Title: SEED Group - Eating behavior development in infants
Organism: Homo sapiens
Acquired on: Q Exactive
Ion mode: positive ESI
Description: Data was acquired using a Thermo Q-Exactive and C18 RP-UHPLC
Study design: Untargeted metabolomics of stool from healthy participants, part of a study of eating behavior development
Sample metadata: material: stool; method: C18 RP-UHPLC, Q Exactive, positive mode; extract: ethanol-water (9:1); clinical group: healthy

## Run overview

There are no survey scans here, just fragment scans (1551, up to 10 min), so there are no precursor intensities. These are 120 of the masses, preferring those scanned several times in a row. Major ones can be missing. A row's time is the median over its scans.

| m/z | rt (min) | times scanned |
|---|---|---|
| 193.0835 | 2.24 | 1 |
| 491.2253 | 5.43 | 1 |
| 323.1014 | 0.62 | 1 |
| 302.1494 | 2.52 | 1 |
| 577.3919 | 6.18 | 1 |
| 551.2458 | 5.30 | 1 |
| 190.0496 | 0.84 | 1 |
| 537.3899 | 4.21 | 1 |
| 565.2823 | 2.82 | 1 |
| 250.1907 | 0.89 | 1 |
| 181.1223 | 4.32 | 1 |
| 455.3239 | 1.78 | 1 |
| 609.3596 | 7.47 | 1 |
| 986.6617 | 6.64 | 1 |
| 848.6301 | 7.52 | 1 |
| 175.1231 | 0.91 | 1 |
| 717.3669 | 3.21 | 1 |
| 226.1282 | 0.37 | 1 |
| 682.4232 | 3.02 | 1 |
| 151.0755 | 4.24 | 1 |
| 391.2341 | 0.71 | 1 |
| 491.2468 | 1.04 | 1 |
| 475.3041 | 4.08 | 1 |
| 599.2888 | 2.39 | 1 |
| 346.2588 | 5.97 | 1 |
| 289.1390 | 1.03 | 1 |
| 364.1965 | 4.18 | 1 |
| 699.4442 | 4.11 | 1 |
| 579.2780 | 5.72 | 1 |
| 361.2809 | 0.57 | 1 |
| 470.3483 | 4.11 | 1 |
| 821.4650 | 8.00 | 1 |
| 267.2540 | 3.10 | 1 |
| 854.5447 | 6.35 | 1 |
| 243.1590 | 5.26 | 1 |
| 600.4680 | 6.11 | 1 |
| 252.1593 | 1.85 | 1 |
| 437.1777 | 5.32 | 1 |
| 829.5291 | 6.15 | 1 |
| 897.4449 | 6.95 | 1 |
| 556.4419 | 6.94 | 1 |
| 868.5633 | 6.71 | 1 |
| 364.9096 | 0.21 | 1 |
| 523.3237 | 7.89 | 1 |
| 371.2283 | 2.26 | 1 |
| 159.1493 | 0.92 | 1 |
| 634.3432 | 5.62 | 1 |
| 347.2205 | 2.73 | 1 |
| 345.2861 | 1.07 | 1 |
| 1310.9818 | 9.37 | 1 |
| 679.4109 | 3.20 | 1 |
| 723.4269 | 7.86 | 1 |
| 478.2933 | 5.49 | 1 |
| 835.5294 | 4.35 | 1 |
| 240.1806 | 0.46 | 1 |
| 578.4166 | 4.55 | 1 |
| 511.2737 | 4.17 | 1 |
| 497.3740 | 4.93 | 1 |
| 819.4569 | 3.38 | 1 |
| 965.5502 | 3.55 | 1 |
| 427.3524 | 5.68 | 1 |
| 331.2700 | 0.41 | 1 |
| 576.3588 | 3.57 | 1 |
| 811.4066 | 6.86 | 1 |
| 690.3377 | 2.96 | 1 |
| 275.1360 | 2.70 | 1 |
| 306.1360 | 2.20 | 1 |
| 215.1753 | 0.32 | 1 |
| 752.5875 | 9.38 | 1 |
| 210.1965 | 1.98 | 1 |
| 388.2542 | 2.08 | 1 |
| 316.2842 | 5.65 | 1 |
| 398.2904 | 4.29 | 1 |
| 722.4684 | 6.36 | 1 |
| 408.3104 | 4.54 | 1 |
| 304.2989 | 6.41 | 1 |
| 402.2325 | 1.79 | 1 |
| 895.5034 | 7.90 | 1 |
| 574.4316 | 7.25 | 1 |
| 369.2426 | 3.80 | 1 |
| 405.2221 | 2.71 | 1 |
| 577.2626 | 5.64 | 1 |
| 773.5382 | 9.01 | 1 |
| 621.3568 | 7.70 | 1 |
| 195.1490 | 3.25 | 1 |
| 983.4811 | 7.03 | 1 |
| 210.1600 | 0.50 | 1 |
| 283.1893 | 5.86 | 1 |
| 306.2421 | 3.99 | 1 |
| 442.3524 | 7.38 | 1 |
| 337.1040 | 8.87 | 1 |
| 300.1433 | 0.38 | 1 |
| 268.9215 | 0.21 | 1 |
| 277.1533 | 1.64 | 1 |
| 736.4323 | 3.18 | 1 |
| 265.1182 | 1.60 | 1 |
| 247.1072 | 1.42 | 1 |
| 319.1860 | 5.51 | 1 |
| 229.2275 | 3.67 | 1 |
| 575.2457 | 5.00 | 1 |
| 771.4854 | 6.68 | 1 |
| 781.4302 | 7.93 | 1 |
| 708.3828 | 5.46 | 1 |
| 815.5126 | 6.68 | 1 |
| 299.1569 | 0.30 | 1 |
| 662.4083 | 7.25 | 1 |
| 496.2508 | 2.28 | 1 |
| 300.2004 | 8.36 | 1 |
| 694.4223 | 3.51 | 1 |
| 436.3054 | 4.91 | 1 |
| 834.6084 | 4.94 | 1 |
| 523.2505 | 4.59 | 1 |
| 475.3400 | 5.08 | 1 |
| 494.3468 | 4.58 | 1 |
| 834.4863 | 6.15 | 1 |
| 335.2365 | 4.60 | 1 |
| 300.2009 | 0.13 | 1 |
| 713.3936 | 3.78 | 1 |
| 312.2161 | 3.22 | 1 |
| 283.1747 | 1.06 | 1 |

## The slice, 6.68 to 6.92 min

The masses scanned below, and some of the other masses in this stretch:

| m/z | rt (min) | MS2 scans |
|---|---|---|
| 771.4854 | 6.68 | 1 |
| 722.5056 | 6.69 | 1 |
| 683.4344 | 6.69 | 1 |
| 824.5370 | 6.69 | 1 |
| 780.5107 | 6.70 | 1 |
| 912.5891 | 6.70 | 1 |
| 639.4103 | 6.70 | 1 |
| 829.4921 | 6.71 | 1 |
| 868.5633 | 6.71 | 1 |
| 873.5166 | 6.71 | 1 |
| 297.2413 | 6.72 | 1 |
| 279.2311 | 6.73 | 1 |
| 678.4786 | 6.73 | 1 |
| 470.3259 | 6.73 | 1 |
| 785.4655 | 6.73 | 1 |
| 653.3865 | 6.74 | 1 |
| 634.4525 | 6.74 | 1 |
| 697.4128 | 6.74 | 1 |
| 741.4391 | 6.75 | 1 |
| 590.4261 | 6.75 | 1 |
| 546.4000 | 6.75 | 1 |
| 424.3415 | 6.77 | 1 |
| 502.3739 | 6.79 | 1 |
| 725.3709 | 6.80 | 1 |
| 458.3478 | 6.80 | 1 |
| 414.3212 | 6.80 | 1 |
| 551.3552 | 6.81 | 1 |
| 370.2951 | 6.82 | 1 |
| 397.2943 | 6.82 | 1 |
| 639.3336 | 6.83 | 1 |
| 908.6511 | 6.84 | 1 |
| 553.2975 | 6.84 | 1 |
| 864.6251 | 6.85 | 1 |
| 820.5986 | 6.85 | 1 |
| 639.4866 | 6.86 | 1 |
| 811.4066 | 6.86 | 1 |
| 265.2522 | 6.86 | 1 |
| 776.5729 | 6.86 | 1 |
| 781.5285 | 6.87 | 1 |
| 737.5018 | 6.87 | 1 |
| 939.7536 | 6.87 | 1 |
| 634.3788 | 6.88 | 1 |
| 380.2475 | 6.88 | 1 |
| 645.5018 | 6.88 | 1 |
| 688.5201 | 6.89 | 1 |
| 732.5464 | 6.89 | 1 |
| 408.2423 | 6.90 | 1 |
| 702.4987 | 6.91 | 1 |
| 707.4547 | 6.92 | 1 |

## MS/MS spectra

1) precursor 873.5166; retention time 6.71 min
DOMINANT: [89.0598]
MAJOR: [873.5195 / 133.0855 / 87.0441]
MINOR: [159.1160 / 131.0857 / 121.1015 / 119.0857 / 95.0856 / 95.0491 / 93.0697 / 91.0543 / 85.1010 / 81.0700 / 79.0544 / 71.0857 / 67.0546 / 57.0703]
[M+Na]+ of C43H78O16; a weak lead is CCCCCCCCCc1ccc(OCCOCCOCCOCCOCCOCCOCCOCCOCCOCCOCCOCCOCCOCC(=O)O)cc1 or something close to it. This ion alone may not settle the call. Estimated probability 0.51.
Peak formulas, by exact mass: 57.0703 C4H9+; 67.0546 C5H7+; 71.0857 C5H11+; 79.0544 C6H7+; 81.0700 C6H9+; 85.1010 C6H13+; 87.0441 C4H7O2+; 89.0598 C4H9O2+; 91.0543 C7H7+; 93.0697 C7H9+; 95.0491 C6H7O+; 95.0856 C7H11+; 119.0857 C9H11+; 121.1015 C9H13+; 131.0857 C10H11+; 159.1160 C12H15+; 873.5195 C43H78NaO16+ precursor

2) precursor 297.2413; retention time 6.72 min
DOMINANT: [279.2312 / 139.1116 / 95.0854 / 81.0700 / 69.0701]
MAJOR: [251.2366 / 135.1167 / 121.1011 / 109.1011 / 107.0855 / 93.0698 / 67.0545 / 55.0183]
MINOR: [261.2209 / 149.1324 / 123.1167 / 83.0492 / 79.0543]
Likely the lipid FA 18:2;O (C18H32O3, [M+H]+). Estimated probability 0.86.
Peak formulas, by exact mass: 55.0183 C3H3O+; 67.0545 C5H7+; 69.0701 C5H9+; 79.0543 C6H7+; 81.0700 C6H9+; 83.0492 C5H7O+; 93.0698 C7H9+; 95.0854 C7H11+; 107.0855 C8H11+ (C10H22O3 lost); 109.1011 C8H13+ (C10H20O3 lost); 121.1011 C9H13+ (C9H20O3 lost); 123.1167 C9H15+ (C9H18O3 lost); 135.1167 C10H15+ (C8H18O3 lost); 139.1116 C9H15O+ (C9H18O2 lost); 149.1324 C11H17+ (C7H16O3 lost); 251.2366 C17H31O+ (CH2O2 lost); 261.2209 C18H29O+ (2 H2O lost); 279.2312 C18H31O2+ (H2O lost)

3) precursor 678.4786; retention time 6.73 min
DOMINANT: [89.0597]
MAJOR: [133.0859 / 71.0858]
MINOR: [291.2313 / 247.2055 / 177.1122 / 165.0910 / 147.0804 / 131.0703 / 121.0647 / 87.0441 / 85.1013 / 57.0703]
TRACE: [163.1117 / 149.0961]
[M+NH4]+ of C35H64O11; a weak lead is CCCCCCCCCc1ccc(OCCOCCOCCOCCOCCOCCOCCOCCOCCOCCO)cc1 or something close to it. Estimated probability 0.52.
Peak formulas, by exact mass: 57.0703 C4H9+; 71.0858 C5H11+; 85.1013 C6H13+; 87.0441 C4H7O2+; 89.0597 C4H9O2+; 121.0647 C8H9O+; 131.0703 C6H11O3+; 147.0804 C10H11O+; 149.0961 C10H13O+; 163.1117 C11H15O+; 165.0910 C10H13O2+; 177.1122 C8H17O4+; 247.2055 C17H27O+; 291.2313 C19H31O2+
Structure candidates for C35H64O11 [M+NH4]+, most likely first: CCCCCCCCCc1ccc(OCCOCCOCCOCCOCCOCCOCCOCCOCCOCCO)cc1 0.18; CCCCCCC(C)(C)c1ccc(OCCOCCOCCOCCOCCOCCOCCOCCOCCOCCO)cc1 0.14; CC(C)CC(C)CC(C)c1ccc(OCCOCCOCCOCCOCCOCCOCCOCCOCCOCCO)cc1 0.06; none of these 0.62

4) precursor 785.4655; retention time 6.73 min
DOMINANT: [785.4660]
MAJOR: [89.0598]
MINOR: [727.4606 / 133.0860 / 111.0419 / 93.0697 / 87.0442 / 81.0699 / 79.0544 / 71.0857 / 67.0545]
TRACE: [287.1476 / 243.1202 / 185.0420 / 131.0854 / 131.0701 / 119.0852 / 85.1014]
[M+Na]+ of C39H70O14; a weak lead is CCCCCCCCCc1ccc(OCCOCCOCCOCCOCCOCCOCCOCCOCCOCCOCCOCC(=O)O)cc1 or something close to it. This ion alone may not settle the call. Estimated probability 0.52.
Peak formulas, by exact mass: 67.0545 C5H7+; 71.0857 C5H11+; 79.0544 C6H7+; 81.0699 C6H9+; 85.1014 C6H13+; 87.0442 C4H7O2+; 89.0598 C4H9O2+; 93.0697 C7H9+; 111.0419 C4H8NaO2+; 119.0852 C9H11+; 131.0701 C6H11O3+; 131.0854 C10H11+; 185.0420 C6H10NaO5+; 243.1202 C10H20NaO5+; 287.1476 C12H24NaO6+; 785.4660 C39H70NaO14+ precursor

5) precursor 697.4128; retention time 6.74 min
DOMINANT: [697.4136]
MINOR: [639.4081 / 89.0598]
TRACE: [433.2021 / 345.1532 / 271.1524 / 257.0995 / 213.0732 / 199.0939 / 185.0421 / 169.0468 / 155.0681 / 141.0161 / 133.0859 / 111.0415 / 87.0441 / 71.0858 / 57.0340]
Likely formula C35H62O12 ([M+Na]+, ion C35H62NaO12+). Estimated probability 0.99.
Peak formulas, by exact mass: 57.0340 C3H5O+; 71.0858 C5H11+; 87.0441 C4H7O2+; 89.0598 C4H9O2+; 111.0415 C4H8NaO2+; 141.0161 C4H6NaO4+; 155.0681 C6H12NaO3+; 169.0468 C6H10NaO4+; 185.0421 C6H10NaO5+; 199.0939 C8H16NaO4+; 213.0732 C8H14NaO5+; 257.0995 C10H18NaO6+; 271.1524 C12H24NaO5+; 697.4136 C35H62NaO12+ precursor
Structure candidates for C35H62O12 [M+Na]+, most likely first: CCCCCCCCCc1ccc(OCCOCCOCCOCCOCCOCCOCCOCCOCCOCC(=O)O)cc1 0.12; CC(C)(C)CC(C)(C)c1ccc(OCCOCCCOCCOCCOCCOCCOCCOCCOCCOCC(=O)O)cc1 (in silico) 0.03; none of these 0.85

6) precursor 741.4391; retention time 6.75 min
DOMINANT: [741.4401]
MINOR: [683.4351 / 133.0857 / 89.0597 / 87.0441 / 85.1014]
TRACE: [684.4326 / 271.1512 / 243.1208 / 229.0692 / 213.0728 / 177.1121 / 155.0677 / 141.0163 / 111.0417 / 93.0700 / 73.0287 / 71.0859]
Likely formula C37H66O13 ([M+Na]+, ion C37H66NaO13+). Estimated probability 0.92.
Peak formulas, by exact mass: 71.0859 C5H11+; 73.0287 C3H5O2+; 85.1014 C6H13+; 87.0441 C4H7O2+; 89.0597 C4H9O2+; 93.0700 C7H9+; 111.0417 C4H8NaO2+; 141.0163 C4H6NaO4+; 155.0677 C6H12NaO3+; 177.1121 C8H17O4+; 213.0728 C8H14NaO5+; 229.0692 C8H14NaO6+; 243.1208 C10H20NaO5+; 271.1512 C12H24NaO5+; 741.4401 C37H66NaO13+ precursor
Structure candidates for C37H66O13 [M+Na]+, most likely first: CCCCCCCCCc1ccc(OCCOCCOCCOCCOCCOCCOCCOCCOCCOCCOCC(=O)O)cc1 0.44; CCC(C)CCC(CC)c1ccc(OCCOCCOCCOCCOCCOCCOCCOCCOCCOCCOCC(=O)O)cc1 0.05; none of these 0.51

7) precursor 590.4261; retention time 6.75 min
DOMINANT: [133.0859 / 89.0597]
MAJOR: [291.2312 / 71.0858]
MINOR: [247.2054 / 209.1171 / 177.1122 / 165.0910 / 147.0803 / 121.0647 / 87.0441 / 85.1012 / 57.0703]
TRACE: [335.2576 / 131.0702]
[M+NH4]+ of C31H56O9; a weak lead is CCCCCCCCCc1ccc(OCCOCCOCCOCCOCCOCCOCCOCCO)cc1 or something close to it. Estimated probability 0.52.
Peak formulas, by exact mass: 57.0703 C4H9+; 71.0858 C5H11+; 85.1012 C6H13+; 87.0441 C4H7O2+; 121.0647 C8H9O+; 131.0702 C6H11O3+; 147.0803 C10H11O+; 165.0910 C10H13O2+; 209.1171 C12H17O3+; 247.2054 C17H27O+; 291.2312 C19H31O2+
Structure candidates for C31H56O9 [M+NH4]+, most likely first: CCCCCCCCCc1ccc(OCCOCCOCCOCCOCCOCCOCCOCCO)cc1 0.30; CCCCCCC(C)(C)c1ccc(OCCOCCOCCOCCOCCOCCOCCOCCO)cc1 0.20; none of these 0.50

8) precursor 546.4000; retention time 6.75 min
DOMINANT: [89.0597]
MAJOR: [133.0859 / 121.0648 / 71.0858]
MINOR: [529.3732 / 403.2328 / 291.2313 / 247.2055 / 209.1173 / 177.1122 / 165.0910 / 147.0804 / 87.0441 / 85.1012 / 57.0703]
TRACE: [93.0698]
[M+NH4]+ of C29H52O8; a weak lead is CCCCCCCCCc1ccc(OCCOCCOCCOCCOCCOCCOCCO)cc1 or something close to it. Estimated probability 0.52. Likely class: Benzene and substituted derivatives.
Peak formulas, by exact mass: 57.0703 C4H9+; 71.0858 C5H11+; 85.1012 C6H13+; 87.0441 C4H7O2+; 93.0698 C7H9+; 121.0648 C8H9O+; 147.0804 C10H11O+; 165.0910 C10H13O2+; 209.1173 C12H17O3+; 247.2055 C17H27O+; 291.2313 C19H31O2+; 403.2328 C20H35O8+ (C9H21N lost); 529.3732 C29H53O8+ (NH3 lost)
Structure candidates for C29H52O8 [M+NH4]+, most likely first: CCCCCCCCCc1ccc(OCCOCCOCCOCCOCCOCCOCCO)cc1 0.22; CCCCCCC(C)(C)c1ccc(OCCOCCOCCOCCOCCOCCOCCO)cc1 0.18; none of these 0.60

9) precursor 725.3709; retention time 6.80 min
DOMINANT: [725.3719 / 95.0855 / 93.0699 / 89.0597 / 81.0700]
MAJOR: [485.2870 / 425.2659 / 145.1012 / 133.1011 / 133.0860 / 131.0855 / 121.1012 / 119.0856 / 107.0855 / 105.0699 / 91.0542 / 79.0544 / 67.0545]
Fragments with one fitting formula: 145.1012 C11H13+, 131.0855 C10H11+, 121.1012 C9H13+, 119.0856 C9H11+, 107.0855 C8H11+, 105.0699 C8H9+, 95.0855 C7H11+, 93.0699 C7H9+, 91.0542 C7H7+, 89.0597 C4H9O2+, 81.0700 C6H9+, 79.0544 C6H7+, 67.0545 C5H7+. Possible markers: 91.0542 (benzyl or tropylium), 89.0597 (polyethylene glycol unit). Ranked ion formulas (unconfirmed): C35H58NaO14+ 0.23.

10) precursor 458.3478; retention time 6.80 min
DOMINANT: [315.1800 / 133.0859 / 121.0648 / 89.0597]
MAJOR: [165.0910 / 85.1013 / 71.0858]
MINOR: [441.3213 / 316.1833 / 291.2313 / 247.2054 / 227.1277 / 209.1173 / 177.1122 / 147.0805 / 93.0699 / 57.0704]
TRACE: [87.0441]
Likely formula C25H44O6 ([M+NH4]+, ion C25H48NO6+). Estimated probability 0.98. Likely class: Benzene and substituted derivatives.
Peak formulas, by exact mass: 57.0704 C4H9+; 71.0858 C5H11+; 85.1013 C6H13+; 87.0441 C4H7O2+; 93.0699 C7H9+; 121.0648 C8H9O+; 147.0805 C10H11O+; 165.0910 C10H13O2+; 209.1173 C12H17O3+; 227.1277 C12H19O4+; 247.2054 C17H27O+; 315.1800 C16H27O6+ (C9H21N lost); 441.3213 C25H45O6+ (NH3 lost)
Structure candidates for C25H44O6 [M+NH4]+, most likely first: CCCCCCC(C)(C)c1ccc(OCCOCCOCCOCCOCCO)cc1 0.28; CCCCCCCCCc1ccc(OCCOCCOCCOCCOCCO)cc1 0.14; none of these 0.58

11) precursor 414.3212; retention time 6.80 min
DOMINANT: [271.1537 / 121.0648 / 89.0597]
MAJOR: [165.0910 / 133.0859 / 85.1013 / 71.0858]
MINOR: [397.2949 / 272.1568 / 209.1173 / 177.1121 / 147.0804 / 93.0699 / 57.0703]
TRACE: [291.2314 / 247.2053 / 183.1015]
[M+NH4]+ of C23H40O5; a weak lead is nonoxynol 4, CCCCCCCCCc1ccc(OCCOCCOCCOCCO)cc1 or something close to it. Estimated probability 0.51.
Peak formulas, by exact mass: 57.0703 C4H9+; 71.0858 C5H11+; 85.1013 C6H13+; 93.0699 C7H9+; 121.0648 C8H9O+; 147.0804 C10H11O+; 165.0910 C10H13O2+; 183.1015 C10H15O3+; 209.1173 C12H17O3+; 271.1537 C14H23O5+ (C9H21N lost); 397.2949 C23H41O5+ (NH3 lost)

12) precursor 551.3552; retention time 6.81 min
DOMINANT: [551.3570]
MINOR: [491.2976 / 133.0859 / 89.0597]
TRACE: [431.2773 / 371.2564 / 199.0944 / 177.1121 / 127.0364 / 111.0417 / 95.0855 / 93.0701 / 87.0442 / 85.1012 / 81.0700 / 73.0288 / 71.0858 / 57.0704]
Elutes with scan 8, and together they fit one molecule, C29H52O8, as [M+NH4]+ there and [M+Na]+ here. The ion is then C29H52NaO8+.
Peak formulas, by exact mass: 57.0704 C4H9+; 71.0858 C5H11+; 73.0288 C3H5O2+; 81.0700 C6H9+; 85.1012 C6H13+; 87.0442 C4H7O2+; 93.0701 C7H9+; 95.0855 C7H11+; 111.0417 C4H8NaO2+; 127.0364 C4H8NaO3+; 199.0944 C8H16NaO4+; 371.2564 C22H36NaO3+ (C7H16O5 lost); 491.2976 C26H44NaO7+ (C3H8O lost); 551.3570 C29H52NaO8+ precursor
Structure candidates for C29H52O8 [M+Na]+, most likely first: CCCCCCCCCc1ccc(OCCOCCOCCOCCOCCOCCOCCO)cc1 0.06; CCCCCCC(C)(C)c1ccc(OCCOCCOCCOCCOCCOCCOCCO)cc1 0.05; none of these 0.89

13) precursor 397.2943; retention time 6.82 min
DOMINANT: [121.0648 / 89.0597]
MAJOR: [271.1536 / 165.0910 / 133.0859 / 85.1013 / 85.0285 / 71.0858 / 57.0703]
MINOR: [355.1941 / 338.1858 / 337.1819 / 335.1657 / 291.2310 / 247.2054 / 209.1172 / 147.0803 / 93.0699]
Comes out with scan 11, and the two masses fit one molecule, C23H40O5, as [M+NH4]+ there and [M+H]+ here. The ion is then C23H41O5+.
Peak formulas, by exact mass: 57.0703 C4H9+; 71.0858 C5H11+; 85.0285 C4H5O2+; 85.1013 C6H13+; 93.0699 C7H9+; 121.0648 C8H9O+; 147.0803 C10H11O+; 165.0910 C10H13O2+; 209.1172 C12H17O3+ (C11H24O2 lost); 247.2054 C17H27O+ (C6H14O4 lost); 271.1536 C14H23O5+ (C9H18 lost); 291.2310 C19H31O2+ (C4H10O3 lost)
Structure candidates for C23H40O5 [M+H]+, most likely first: CCCCCCC(C)(C)c1ccc(OCCOCCOCCOCCO)cc1 0.17; nonoxynol 4, CCCCCCCCCc1ccc(OCCOCCOCCOCCO)cc1 0.15; none of these 0.68

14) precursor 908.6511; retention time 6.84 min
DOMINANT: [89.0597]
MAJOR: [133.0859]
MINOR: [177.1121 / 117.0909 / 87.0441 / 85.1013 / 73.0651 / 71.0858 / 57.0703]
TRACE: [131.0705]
[M+NH4]+ of C44H90O17; a weak lead is CCCCCCCCCCCCOCCOCCOCCOCCOCCOCCOCCOCCOCCOCCOCCOCCOCCOCCOCCOCCO or something close to it. Estimated probability 0.51.
Peak formulas, by exact mass: 57.0703 C4H9+; 71.0858 C5H11+; 73.0651 C4H9O+; 85.1013 C6H13+; 87.0441 C4H7O2+; 89.0597 C4H9O2+; 117.0909 C6H13O2+; 131.0705 C6H11O3+; 177.1121 C8H17O4+
Structure candidates for C44H90O17 [M+NH4]+, most likely first: CCCCCCCCCCCCOCCOCCOCCOCCOCCOCCOCCOCCOCCOCCOCCOCCOCCOCCOCCOCCO 0.25; none of these 0.75

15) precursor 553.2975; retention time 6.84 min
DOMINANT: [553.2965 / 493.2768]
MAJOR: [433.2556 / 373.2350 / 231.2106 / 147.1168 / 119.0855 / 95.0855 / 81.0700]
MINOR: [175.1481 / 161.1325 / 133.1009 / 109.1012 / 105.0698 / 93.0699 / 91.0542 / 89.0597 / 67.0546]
Losses from the precursor: C2H4O2 to 493.2768, C6H12O6 to 373.2350. Fragments with one fitting formula: 161.1325 C12H17+, 147.1168 C11H15+, 119.0855 C9H11+, 109.1012 C8H13+, 105.0698 C8H9+, 95.0855 C7H11+, 93.0699 C7H9+, 91.0542 C7H7+, 89.0597 C4H9O2+, 81.0700 C6H9+, 67.0546 C5H7+. Possible markers: 91.0542 (benzyl or tropylium), 89.0597 (polyethylene glycol unit). Ranked ion formulas (unconfirmed): C27H46NaO10+ 0.25.

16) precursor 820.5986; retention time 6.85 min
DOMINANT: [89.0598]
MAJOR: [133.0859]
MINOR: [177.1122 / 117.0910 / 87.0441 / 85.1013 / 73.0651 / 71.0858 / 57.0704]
Likely formula C40H82O15 ([M+NH4]+, ion C40H86NO15+). Estimated probability 0.88.
Peak formulas, by exact mass: 57.0704 C4H9+; 71.0858 C5H11+; 73.0651 C4H9O+; 85.1013 C6H13+; 87.0441 C4H7O2+; 89.0598 C4H9O2+; 117.0910 C6H13O2+; 177.1122 C8H17O4+
Structure candidates for C40H82O15 [M+NH4]+, most likely first: CCCCCCCCCCCCOCCOCCOCCOCCOCCOCCOCCOCCOCCOCCOCCOCCOCCOCCO 0.42; none of these 0.58

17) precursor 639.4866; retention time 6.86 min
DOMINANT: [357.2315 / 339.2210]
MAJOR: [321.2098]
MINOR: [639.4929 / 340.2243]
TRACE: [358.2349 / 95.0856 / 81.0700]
Ranked ion formulas (unconfirmed): C34H73O6P2+ 0.10.

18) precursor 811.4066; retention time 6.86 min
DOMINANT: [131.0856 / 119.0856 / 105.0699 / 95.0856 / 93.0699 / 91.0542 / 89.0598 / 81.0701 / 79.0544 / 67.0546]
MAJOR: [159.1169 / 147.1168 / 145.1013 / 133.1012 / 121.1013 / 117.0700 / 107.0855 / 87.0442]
Ion formula probably C39H64NaO16+. This ion alone may not settle the call. Estimated probability 0.73.
Peak formulas, by exact mass: 67.0546 C5H7+; 79.0544 C6H7+; 81.0701 C6H9+; 87.0442 C4H7O2+; 89.0598 C4H9O2+; 91.0542 C7H7+; 93.0699 C7H9+; 95.0856 C7H11+; 105.0699 C8H9+; 107.0855 C8H11+; 117.0700 C9H9+; 119.0856 C9H11+; 121.1013 C9H13+; 131.0856 C10H11+; 145.1013 C11H13+; 147.1168 C11H15+; 159.1169 C12H15+

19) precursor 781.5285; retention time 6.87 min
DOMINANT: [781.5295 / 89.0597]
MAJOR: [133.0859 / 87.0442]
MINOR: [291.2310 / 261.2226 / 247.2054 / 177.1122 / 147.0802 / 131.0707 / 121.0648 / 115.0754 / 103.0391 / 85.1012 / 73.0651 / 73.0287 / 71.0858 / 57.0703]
Ion formula probably C38H78NaO14+. This ion alone may not settle the call. Estimated probability 0.62.
Peak formulas, by exact mass: 57.0703 C4H9+; 71.0858 C5H11+; 73.0287 C3H5O2+; 73.0651 C4H9O+; 85.1012 C6H13+; 87.0442 C4H7O2+; 89.0597 C4H9O2+; 103.0391 C4H7O3+; 115.0754 C6H11O2+; 121.0648 C8H9O+; 131.0707 C6H11O3+; 147.0802 C10H11O+; 177.1122 C8H17O4+; 247.2054 C17H27O+; 261.2226 C18H29O+; 291.2310 C19H31O2+; 781.5295 C38H78NaO14+ precursor

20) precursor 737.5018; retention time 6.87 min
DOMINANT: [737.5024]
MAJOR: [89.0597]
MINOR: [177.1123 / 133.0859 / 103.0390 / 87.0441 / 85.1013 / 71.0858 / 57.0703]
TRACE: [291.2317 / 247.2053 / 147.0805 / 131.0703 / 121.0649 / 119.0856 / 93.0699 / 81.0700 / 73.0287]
Likely formula C36H74O13 ([M+Na]+, ion C36H74NaO13+). This ion alone may not settle the call. Estimated probability 0.75.
Peak formulas, by exact mass: 57.0703 C4H9+; 71.0858 C5H11+; 73.0287 C3H5O2+; 81.0700 C6H9+; 85.1013 C6H13+; 87.0441 C4H7O2+; 89.0597 C4H9O2+; 93.0699 C7H9+; 103.0390 C4H7O3+; 119.0856 C9H11+; 121.0649 C8H9O+; 131.0703 C6H11O3+; 147.0805 C10H11O+; 177.1123 C8H17O4+; 247.2053 C17H27O+; 291.2317 C19H31O2+; 737.5024 C36H74NaO13+ precursor

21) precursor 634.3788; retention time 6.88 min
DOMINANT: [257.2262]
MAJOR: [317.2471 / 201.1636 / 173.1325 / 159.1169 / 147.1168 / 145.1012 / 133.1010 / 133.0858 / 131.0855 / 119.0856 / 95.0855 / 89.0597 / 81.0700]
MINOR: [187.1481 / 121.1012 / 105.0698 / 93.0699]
Ranked ion formulas (unconfirmed): C31H56NO12+ 0.62. Under C31H56NO12+: assigned ions: 317.2471 C21H33O2+, 257.2262 C19H29+, 201.1636 C15H21+, 187.1481 C14H19+, 173.1325 C13H17+, 159.1169 C12H15+, 147.1168 C11H15+, 145.1012 C11H13+, 131.0855 C10H11+, 121.1012 C9H13+, 119.0856 C9H11+, 105.0698 C8H9+, 95.0855 C7H11+, 93.0699 C7H9+, 89.0597 C4H9O2+, 81.0700 C6H9+.

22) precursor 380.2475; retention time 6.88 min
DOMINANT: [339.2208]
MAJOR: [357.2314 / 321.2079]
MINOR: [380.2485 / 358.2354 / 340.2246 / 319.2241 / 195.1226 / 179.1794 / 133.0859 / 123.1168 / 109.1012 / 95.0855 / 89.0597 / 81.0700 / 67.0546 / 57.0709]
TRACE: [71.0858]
Fragments with one fitting formula: 123.1168 C9H15+, 109.1012 C8H13+, 95.0855 C7H11+, 89.0597 C4H9O2+, 81.0700 C6H9+, 67.0546 C5H7+. Possible markers: 89.0597 (polyethylene glycol unit).

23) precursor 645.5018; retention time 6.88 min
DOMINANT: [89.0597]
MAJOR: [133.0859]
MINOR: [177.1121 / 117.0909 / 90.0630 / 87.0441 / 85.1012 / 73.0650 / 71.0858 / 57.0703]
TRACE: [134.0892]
Fragments with one fitting formula: 117.0909 C6H13O2+, 89.0597 C4H9O2+, 87.0441 C4H7O2+, 85.1012 C6H13+, 73.0650 C4H9O+, 71.0858 C5H11+, 57.0703 C4H9+. Possible markers: 89.0597 (polyethylene glycol unit). Ranked ion formulas (unconfirmed): C35H69N2O8+ 0.12.

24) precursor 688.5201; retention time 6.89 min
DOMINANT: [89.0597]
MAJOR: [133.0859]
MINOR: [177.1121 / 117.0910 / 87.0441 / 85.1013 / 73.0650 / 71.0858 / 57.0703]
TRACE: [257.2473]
[M+NH4]+ of C34H70O12; a weak lead is CCCCCCCCCCCCOCCOCCOCCOCCOCCOCCOCCOCCOCCOCCOCCO or something close to it. Estimated probability 0.57.
Peak formulas, by exact mass: 57.0703 C4H9+; 71.0858 C5H11+; 73.0650 C4H9O+; 85.1013 C6H13+; 87.0441 C4H7O2+; 89.0597 C4H9O2+; 117.0910 C6H13O2+; 177.1121 C8H17O4+; 257.2473 C16H33O2+

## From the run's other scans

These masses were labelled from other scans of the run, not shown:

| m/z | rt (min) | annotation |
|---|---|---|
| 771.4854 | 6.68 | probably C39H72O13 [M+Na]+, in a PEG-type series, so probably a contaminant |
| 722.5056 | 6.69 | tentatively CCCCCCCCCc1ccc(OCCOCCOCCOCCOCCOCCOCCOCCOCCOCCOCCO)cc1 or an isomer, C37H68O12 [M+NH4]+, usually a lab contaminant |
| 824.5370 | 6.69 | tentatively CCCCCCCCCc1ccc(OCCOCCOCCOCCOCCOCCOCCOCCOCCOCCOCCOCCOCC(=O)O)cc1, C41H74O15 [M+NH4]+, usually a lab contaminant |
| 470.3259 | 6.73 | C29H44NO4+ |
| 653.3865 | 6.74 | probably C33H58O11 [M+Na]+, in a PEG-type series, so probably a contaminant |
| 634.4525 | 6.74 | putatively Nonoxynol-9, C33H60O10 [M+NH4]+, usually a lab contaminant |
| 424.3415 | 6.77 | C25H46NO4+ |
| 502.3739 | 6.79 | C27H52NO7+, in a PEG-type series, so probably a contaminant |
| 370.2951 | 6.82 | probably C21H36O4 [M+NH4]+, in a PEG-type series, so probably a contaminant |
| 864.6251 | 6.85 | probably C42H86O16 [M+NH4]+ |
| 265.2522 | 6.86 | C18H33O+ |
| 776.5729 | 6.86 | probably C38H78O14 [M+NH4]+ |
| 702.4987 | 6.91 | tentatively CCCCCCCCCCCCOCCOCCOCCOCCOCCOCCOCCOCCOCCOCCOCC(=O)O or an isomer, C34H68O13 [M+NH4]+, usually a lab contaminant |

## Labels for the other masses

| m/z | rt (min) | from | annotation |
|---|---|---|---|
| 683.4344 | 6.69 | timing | probably [M+Na]+ of the molecule that gives 678.4786 (C35H64O11), usually a lab contaminant |
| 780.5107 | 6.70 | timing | probably [M+NH4]+ of the molecule that gives 785.4655 (C39H70O14), usually a lab contaminant |
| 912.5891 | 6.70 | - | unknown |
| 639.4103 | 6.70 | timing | probably [M+Na]+ of the molecule that gives 634.4525 (putatively Nonoxynol-9), usually a lab contaminant |
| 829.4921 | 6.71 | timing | probably [M+Na]+ of the molecule that gives 824.5370 (C41H74O15), usually a lab contaminant |
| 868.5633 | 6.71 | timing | probably [M+NH4]+ of the molecule that gives 873.5166 (C43H78O16), usually a lab contaminant |
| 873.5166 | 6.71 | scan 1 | tentatively CCCCCCCCCc1ccc(OCCOCCOCCOCCOCCOCCOCCOCCOCCOCCOCCOCCOCCOCC(=O)O)cc1 or an isomer, C43H78O16 [M+Na]+, usually a lab contaminant |
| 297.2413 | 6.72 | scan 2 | likely FA 18:2;O, C18H32O3 [M+H]+ |
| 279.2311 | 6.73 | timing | probably [M+H-H2O]+ of the molecule that gives 297.2413 (likely FA 18:2;O) |
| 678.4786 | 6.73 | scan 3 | tentatively CCCCCCCCCc1ccc(OCCOCCOCCOCCOCCOCCOCCOCCOCCOCCO)cc1 or an isomer, C35H64O11 [M+NH4]+, usually a lab contaminant |
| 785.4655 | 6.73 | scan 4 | tentatively CCCCCCCCCc1ccc(OCCOCCOCCOCCOCCOCCOCCOCCOCCOCCOCCOCC(=O)O)cc1 or an isomer, C39H70O14 [M+Na]+, usually a lab contaminant |
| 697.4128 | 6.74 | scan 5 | probably C35H62O12 [M+Na]+, in a PEG-type series, so probably a contaminant |
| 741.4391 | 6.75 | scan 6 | probably C37H66O13 [M+Na]+, in a PEG-type series, so probably a contaminant |
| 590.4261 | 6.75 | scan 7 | tentatively CCCCCCCCCc1ccc(OCCOCCOCCOCCOCCOCCOCCOCCO)cc1 or an isomer, C31H56O9 [M+NH4]+, usually a lab contaminant |
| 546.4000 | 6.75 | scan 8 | tentatively CCCCCCCCCc1ccc(OCCOCCOCCOCCOCCOCCOCCO)cc1 or an isomer, C29H52O8 [M+NH4]+, usually a lab contaminant |
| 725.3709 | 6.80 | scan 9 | unknown |
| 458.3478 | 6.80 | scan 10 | probably C25H44O6 [M+NH4]+, in a PEG-type series, so probably a contaminant |
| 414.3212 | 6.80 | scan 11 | tentatively nonoxynol 4 or an isomer, C23H40O5 [M+NH4]+, usually a lab contaminant |
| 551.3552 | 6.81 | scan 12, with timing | probably [M+Na]+ of the molecule that gives 546.4000 (tentatively CCCCCCCCCc1ccc(OCCOCCOCCOCCOCCOCCOCCO)cc1 or an isomer), usually a lab contaminant |
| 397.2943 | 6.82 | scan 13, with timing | probably [M+H]+ of the molecule that gives 414.3212 (tentatively nonoxynol 4 or an isomer), usually a lab contaminant |
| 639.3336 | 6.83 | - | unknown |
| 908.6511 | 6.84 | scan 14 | tentatively CCCCCCCCCCCCOCCOCCOCCOCCOCCOCCOCCOCCOCCOCCOCCOCCOCCOCCOCCOCCO or an isomer, C44H90O17 [M+NH4]+, usually a lab contaminant |
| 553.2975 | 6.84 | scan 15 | unknown |
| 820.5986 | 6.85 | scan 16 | probably C40H82O15 [M+NH4]+ |
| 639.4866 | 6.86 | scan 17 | unknown |
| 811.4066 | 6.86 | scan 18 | tentatively C39H64NaO16+ |
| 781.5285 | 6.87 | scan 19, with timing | probably [M+Na]+ of the molecule that gives 776.5729 (C38H78O14) |
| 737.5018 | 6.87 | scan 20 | probably C36H74O13 [M+Na]+ |
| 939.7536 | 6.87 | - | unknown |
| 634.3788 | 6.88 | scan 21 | unknown |
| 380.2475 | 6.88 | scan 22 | unknown |
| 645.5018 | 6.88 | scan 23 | unknown |
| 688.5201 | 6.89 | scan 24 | tentatively CCCCCCCCCCCCOCCOCCOCCOCCOCCOCCOCCOCCOCCOCCOCCO or an isomer, C34H70O12 [M+NH4]+, usually a lab contaminant |
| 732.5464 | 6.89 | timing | probably [M+NH4]+ of the molecule that gives 737.5018 (C36H74O13) |
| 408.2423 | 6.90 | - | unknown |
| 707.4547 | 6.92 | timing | probably [M+Na]+ of the molecule that gives 702.4987 (C34H68O13), usually a lab contaminant |

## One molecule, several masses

- At 6.69 min, 2 masses probably come from one molecule, tentatively CCCCCCCCCc1ccc(OCCOCCOCCOCCOCCOCCOCCOCCOCCOCCOCCOCCOCC(=O)O)cc1 (C41H74O15), usually a lab contaminant: 824.5370 [M+NH4]+ and 829.4921 [M+Na]+.
- At 6.71 min, 2 masses probably come from one molecule, tentatively CCCCCCCCCc1ccc(OCCOCCOCCOCCOCCOCCOCCOCCOCCOCCOCCOCCOCCOCC(=O)O)cc1 or an isomer (C43H78O16), usually a lab contaminant: 873.5166 [M+Na]+ and 868.5633 [M+NH4]+.
- At 6.72 min, 2 masses probably come from one molecule, likely FA 18:2;O (C18H32O3): 297.2413 [M+H]+ and 279.2311 [M+H-H2O]+.
- At 6.73 min, 2 masses probably come from one molecule, tentatively CCCCCCCCCc1ccc(OCCOCCOCCOCCOCCOCCOCCOCCOCCOCCO)cc1 or an isomer (C35H64O11), usually a lab contaminant: 678.4786 [M+NH4]+ and 683.4344 [M+Na]+.
- At 6.73 min, 2 masses probably come from one molecule, tentatively CCCCCCCCCc1ccc(OCCOCCOCCOCCOCCOCCOCCOCCOCCOCCOCCOCC(=O)O)cc1 or an isomer (C39H70O14), usually a lab contaminant: 785.4655 [M+Na]+ and 780.5107 [M+NH4]+.
- At 6.74 min, 2 masses probably come from one molecule, putatively Nonoxynol-9 (C33H60O10), usually a lab contaminant: 634.4525 [M+NH4]+ and 639.4103 [M+Na]+.
- At 6.75 min, 2 masses probably come from one molecule, tentatively CCCCCCCCCc1ccc(OCCOCCOCCOCCOCCOCCOCCO)cc1 or an isomer (C29H52O8), usually a lab contaminant: 546.4000 [M+NH4]+ and 551.3552 [M+Na]+.
- At 6.80 min, 2 masses probably come from one molecule, tentatively nonoxynol 4 or an isomer (C23H40O5), usually a lab contaminant: 414.3212 [M+NH4]+ and 397.2943 [M+H]+.
- At 6.86 min, 2 masses probably come from one molecule, C38H78O14: 776.5729 [M+NH4]+ and 781.5285 [M+Na]+.
- At 6.87 min, 2 masses probably come from one molecule, C36H74O13: 737.5018 [M+Na]+ and 732.5464 [M+NH4]+.
- At 6.91 min, 2 masses probably come from one molecule, tentatively CCCCCCCCCCCCOCCOCCOCCOCCOCCOCCOCCOCCOCCOCCOCC(=O)O or an isomer (C34H68O13), usually a lab contaminant: 702.4987 [M+NH4]+ and 707.4547 [M+Na]+.